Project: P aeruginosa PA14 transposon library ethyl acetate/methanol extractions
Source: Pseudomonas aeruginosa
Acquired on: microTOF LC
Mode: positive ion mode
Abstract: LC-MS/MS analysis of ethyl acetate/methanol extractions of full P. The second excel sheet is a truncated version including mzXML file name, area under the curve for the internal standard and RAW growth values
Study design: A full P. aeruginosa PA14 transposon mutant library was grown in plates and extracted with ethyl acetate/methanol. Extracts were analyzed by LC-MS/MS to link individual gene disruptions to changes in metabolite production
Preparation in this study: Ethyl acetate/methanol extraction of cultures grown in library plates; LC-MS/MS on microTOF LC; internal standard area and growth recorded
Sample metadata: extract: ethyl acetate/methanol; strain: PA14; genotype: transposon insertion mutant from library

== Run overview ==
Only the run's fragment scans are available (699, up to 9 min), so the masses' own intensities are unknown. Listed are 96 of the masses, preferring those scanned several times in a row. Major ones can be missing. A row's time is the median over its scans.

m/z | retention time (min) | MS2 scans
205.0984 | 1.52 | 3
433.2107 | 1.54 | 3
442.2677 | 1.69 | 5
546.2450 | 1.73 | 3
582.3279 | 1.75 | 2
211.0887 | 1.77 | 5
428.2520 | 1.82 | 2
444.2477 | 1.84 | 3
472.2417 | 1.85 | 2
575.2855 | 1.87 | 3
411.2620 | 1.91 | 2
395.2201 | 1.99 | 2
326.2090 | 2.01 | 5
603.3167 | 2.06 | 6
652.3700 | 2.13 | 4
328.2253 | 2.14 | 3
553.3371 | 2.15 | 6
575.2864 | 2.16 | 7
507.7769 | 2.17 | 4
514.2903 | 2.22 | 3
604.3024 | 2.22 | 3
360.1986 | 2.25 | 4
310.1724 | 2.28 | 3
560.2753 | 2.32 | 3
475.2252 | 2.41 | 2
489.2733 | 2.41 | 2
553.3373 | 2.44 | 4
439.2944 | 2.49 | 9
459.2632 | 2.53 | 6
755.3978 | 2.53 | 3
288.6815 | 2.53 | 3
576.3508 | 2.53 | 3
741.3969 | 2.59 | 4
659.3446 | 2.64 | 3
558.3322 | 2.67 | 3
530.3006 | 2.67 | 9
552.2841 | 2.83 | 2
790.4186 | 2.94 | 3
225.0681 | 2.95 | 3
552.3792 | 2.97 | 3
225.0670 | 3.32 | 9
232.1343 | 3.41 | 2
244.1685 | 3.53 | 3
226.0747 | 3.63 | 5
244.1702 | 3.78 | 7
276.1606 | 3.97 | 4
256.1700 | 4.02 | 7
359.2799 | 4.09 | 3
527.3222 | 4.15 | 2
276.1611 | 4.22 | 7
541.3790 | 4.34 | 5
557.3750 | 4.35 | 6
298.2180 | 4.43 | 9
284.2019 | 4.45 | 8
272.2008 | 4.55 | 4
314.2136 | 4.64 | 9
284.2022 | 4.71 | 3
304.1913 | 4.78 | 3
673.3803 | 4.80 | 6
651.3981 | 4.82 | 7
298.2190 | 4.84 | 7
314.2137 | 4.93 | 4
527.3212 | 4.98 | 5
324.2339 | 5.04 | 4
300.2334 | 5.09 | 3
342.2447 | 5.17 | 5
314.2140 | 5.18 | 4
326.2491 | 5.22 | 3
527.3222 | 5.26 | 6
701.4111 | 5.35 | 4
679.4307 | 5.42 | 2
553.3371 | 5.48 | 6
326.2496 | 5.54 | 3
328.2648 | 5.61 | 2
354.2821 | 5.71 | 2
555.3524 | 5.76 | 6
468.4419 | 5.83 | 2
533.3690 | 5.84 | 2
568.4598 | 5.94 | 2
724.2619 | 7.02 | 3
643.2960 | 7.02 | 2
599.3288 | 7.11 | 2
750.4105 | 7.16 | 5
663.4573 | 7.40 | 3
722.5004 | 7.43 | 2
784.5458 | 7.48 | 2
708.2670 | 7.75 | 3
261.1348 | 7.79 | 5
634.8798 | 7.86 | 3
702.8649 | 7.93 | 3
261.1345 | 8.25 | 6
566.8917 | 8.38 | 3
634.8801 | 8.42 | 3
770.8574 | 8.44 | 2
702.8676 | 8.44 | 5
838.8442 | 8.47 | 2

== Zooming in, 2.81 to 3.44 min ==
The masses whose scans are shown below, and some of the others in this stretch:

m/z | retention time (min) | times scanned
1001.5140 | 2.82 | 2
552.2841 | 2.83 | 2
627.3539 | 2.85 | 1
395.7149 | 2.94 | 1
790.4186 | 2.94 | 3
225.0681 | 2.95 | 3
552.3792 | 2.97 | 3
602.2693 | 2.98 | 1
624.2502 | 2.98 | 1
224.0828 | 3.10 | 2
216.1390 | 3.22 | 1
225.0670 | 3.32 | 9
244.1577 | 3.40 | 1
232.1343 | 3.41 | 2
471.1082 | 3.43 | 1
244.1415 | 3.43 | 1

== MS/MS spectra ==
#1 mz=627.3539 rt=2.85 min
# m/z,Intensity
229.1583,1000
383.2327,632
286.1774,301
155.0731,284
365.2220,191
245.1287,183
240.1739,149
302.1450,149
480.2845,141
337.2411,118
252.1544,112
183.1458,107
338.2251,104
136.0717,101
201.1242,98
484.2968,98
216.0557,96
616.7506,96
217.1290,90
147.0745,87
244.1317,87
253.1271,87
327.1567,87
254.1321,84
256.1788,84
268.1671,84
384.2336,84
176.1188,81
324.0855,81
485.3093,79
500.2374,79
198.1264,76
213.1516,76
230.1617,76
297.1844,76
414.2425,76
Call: Ion C32H47N6O7+, likely [M+H]+ of C32H46N6O7; structure open. (p = 0.74).
Possible structures for C32H46N6O7 [M+H]+ (probability): Isoleucine, L-prolyl-phenylalanyl-prolylglycyl-prolyl-, CCC(C)C(NC(=O)C1CCCN1C(=O)CNC(=O)C1CCCN1C(=O)C(Cc1ccccc1)NC(=O)C1CCCN1)C(=O)O, p=0.39; none of these, p=0.61
Fragment ions: 136.0717 = C3H10N3O3+; 176.1188 = C10H14N3+; 198.1264 = C14H16N+; 201.1242 = C9H17N2O3+; 217.1290 = C8H17N4O3+; 229.1583 = C16H21O+; 240.1739 = C17H22N+; 245.1287 = C14H17N2O2+; 252.1544 = C9H22N3O5+; 254.1321 = C8H20N3O6+; 302.1450 = C11H20N5O5+

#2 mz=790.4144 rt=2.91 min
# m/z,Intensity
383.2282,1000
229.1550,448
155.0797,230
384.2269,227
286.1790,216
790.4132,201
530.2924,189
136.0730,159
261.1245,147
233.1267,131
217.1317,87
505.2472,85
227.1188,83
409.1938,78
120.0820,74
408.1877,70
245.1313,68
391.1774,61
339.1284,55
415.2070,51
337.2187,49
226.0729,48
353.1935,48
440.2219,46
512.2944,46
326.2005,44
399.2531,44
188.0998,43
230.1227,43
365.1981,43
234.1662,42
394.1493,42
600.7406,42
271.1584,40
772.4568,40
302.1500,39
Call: [M+H]+ of C41H55N7O9; a weak lead is CCC(C)C(NC(=O)C1CCCN1C(=O)CNC(=O)C1CCCN1C(=O)C(Cc1ccccc1)NC(=O)C1CCCN1C(=O)C(N)Cc1ccc(O)cc1)C(=O)O or something close to it. (p = 0.59).
Fragment ions: 120.0820 = C8H10N+; 227.1188 = C14H15N2O+; 229.1550 = C11H21N2O3+; 234.1662 = C7H20N7O2+; 790.4132 = C41H56N7O9+ (precursor)

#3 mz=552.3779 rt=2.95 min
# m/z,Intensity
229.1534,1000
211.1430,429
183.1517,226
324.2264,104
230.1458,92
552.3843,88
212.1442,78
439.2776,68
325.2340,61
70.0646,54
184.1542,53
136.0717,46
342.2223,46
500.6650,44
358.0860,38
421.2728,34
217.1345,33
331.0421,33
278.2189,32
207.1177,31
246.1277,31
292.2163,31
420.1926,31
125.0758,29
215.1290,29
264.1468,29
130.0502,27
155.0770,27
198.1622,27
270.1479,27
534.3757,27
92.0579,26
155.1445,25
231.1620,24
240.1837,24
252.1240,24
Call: Ion C28H50N5O6+, likely [M+H]+ of C28H49N5O6; structure open. (p = 0.74).
Possible structures for C28H49N5O6 [M+H]+ (probability): CC(C)CC(N)C(=O)N1CCCC1C(=O)NC(CC(C)C)C(=O)N1CCCC1C(=O)NC(CC(C)C)C(=O)O, p=0.15; CCC(C)C(N)C(=O)N1CCCC1C(=O)NC(C(=O)N1CCCC1C(=O)NC(C(=O)O)C(C)CC)C(C)CC (in silico), p=0.03; none of these, p=0.82
Fragment ions: 70.0646 = C4H8N+; 136.0717 = C3H10N3O3+; 211.1430 = C11H19N2O2+; 229.1534 = C11H21N2O3+; 439.2776 = C23H39N2O6+

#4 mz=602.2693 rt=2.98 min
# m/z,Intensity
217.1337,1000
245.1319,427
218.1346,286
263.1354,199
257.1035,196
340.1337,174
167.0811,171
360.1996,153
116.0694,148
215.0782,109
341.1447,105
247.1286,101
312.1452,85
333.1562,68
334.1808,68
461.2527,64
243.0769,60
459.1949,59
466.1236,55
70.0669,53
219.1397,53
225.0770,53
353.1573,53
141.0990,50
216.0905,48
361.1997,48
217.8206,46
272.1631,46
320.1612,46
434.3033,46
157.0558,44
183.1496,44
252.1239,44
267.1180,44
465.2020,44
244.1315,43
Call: Ion C29H40N5O7S+, likely [M+H]+ of C29H39N5O7S; structure open. This scan alone may not settle the call. (p = 0.87).
Possible structures for C29H39N5O7S [M+H]+ (probability): CSCCC(NC(=O)C1CCC(=O)N1)C(=O)N1CCCC1C(=O)NC(Cc1ccccc1)C(=O)N1CCCC1C(=O)O (in silico), p=0.18; none of these, p=0.82
Fragment ions: 70.0669 = C4H8N+; 167.0811 = C8H11N2O2+; 183.1496 = C10H19N2O+; 217.1337 = C13H17N2O+

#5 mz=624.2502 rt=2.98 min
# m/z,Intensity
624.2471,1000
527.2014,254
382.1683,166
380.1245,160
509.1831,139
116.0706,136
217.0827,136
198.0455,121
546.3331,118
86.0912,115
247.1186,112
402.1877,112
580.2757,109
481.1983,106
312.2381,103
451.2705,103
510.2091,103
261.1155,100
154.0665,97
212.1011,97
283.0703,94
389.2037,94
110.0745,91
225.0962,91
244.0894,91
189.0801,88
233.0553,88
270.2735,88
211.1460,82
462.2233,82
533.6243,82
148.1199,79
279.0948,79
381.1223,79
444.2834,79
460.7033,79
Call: Appears at about the same time as scan 4, and the two masses fit one molecule, C29H39N5O7S, as [M+H]+ there and [M+Na]+ here. So this ion is probably C29H39N5NaO7S+.
Fragment ions: 116.0706 = C5H10NO2+; 580.2757 = C28H39N5NaO7+ (loss of CS); 624.2471 = C29H39N5NaO7S+ (precursor)

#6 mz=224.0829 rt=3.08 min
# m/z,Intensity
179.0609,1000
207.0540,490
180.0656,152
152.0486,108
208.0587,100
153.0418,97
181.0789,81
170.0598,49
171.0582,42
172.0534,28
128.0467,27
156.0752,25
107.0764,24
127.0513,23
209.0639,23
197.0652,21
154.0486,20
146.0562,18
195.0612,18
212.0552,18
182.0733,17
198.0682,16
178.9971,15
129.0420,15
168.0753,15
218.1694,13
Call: [M+H]+ of C13H9N3O, probably phenazine-1-carboxamide, NC(=O)c1cccc2nc3ccccc3nc12. (p = 0.73). Likely class: Diazanaphthalenes. This scan alone may not settle the call.
Possible structures for C13H9N3O [M+H]+ (probability): phenazine-1-carboxamide, NC(=O)c1cccc2nc3ccccc3nc12, p=0.73; none of these, p=0.27
Fragment ions: 152.0486 = C11H6N+ (loss of C2H4N2O); 170.0598 = C11H8NO+ (loss of C2H2N2); 179.0609 = C12H7N2+ (loss of CH3NO); 207.0540 = C13H7N2O+ (loss of NH3)

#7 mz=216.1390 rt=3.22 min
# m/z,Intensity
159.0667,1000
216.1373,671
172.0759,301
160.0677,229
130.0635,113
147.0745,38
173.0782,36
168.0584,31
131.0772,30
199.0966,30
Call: [M+H]+ of C14H17NO; best candidate, uncertain: Pseudane V, CCCCCc1cc(=O)c2ccccc2[nH]1. (p = 0.54).
Possible structures for C14H17NO [M+H]+ (probability): Pseudane V, CCCCCc1cc(=O)c2ccccc2[nH]1, p=0.54; 2-isopentylquinoline-4-one, CC(C)CCc1cc(=O)c2ccccc2[nH]1, p=0.10; none of these, p=0.36
Fragment ions: 130.0635 = C9H8N+ (loss of C5H10O); 172.0759 = C11H10NO+ (loss of C3H8); 216.1373 = C14H18NO+ (precursor)

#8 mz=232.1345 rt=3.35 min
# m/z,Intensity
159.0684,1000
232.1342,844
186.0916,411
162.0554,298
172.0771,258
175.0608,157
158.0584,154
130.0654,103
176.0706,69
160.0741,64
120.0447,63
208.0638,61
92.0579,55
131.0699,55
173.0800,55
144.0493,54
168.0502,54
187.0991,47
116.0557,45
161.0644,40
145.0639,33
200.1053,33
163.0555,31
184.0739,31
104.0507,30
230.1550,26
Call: [M+H]+ of C14H17NO2; best candidate, uncertain: 1-hydroxy-2-pentylquinolin-4-one, CCCCCc1cc(=O)c2ccccc2n1O. (p = 0.57). Likely class: Quinolines and derivatives.
Possible structures for C14H17NO2 [M+H]+ (probability): 1-hydroxy-2-pentylquinolin-4-one, CCCCCc1cc(=O)c2ccccc2n1O, p=0.57; none of these, p=0.43
Fragment ions: 120.0447 = C7H6NO+; 130.0654 = C9H8N+; 158.0584 = C10H8NO+ (loss of C4H10O); 162.0554 = C9H8NO2+ (loss of C5H10); 172.0771 = C11H10NO+ (loss of C3H8O); 176.0706 = C10H10NO2+ (loss of C4H8); 186.0916 = C12H12NO+ (loss of C2H6O); 232.1342 = C14H18NO2+ (precursor)

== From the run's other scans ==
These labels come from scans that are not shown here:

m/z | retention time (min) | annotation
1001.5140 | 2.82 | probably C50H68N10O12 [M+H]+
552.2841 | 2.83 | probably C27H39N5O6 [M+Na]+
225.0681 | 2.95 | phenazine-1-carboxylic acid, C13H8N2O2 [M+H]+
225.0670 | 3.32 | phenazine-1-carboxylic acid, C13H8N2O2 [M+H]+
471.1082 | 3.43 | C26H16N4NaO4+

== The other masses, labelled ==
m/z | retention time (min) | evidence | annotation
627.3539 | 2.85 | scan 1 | probably C32H46N6O7 [M+H]+
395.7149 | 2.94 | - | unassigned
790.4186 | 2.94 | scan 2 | tentatively CCC(C)C(NC(=O)C1CCCN1C(=O)CNC(=O)C1CCCN1C(=O)C(Cc1ccccc1)NC(=O)C1CCCN1C(=O)C(N)Cc1ccc(O)cc1)C(=O)O or an isomer, C41H55N7O9 [M+H]+
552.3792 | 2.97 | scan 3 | probably C28H49N5O6 [M+H]+
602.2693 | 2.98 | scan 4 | probably C29H39N5O7S [M+H]+
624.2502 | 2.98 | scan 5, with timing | probably [M+Na]+ of the molecule that gives 602.2693 (C29H39N5O7S)
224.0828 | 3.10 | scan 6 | likely phenazine-1-carboxamide, C13H9N3O [M+H]+
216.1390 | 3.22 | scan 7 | tentatively Pseudane V, C14H17NO [M+H]+
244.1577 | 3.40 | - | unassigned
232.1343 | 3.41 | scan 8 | tentatively 1-hydroxy-2-pentylquinolin-4-one, C14H17NO2 [M+H]+
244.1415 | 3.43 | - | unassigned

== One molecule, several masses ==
- At 2.98 min, 2 masses probably come from one molecule, C29H39N5O7S: 602.2693 [M+H]+ and 624.2502 [M+Na]+.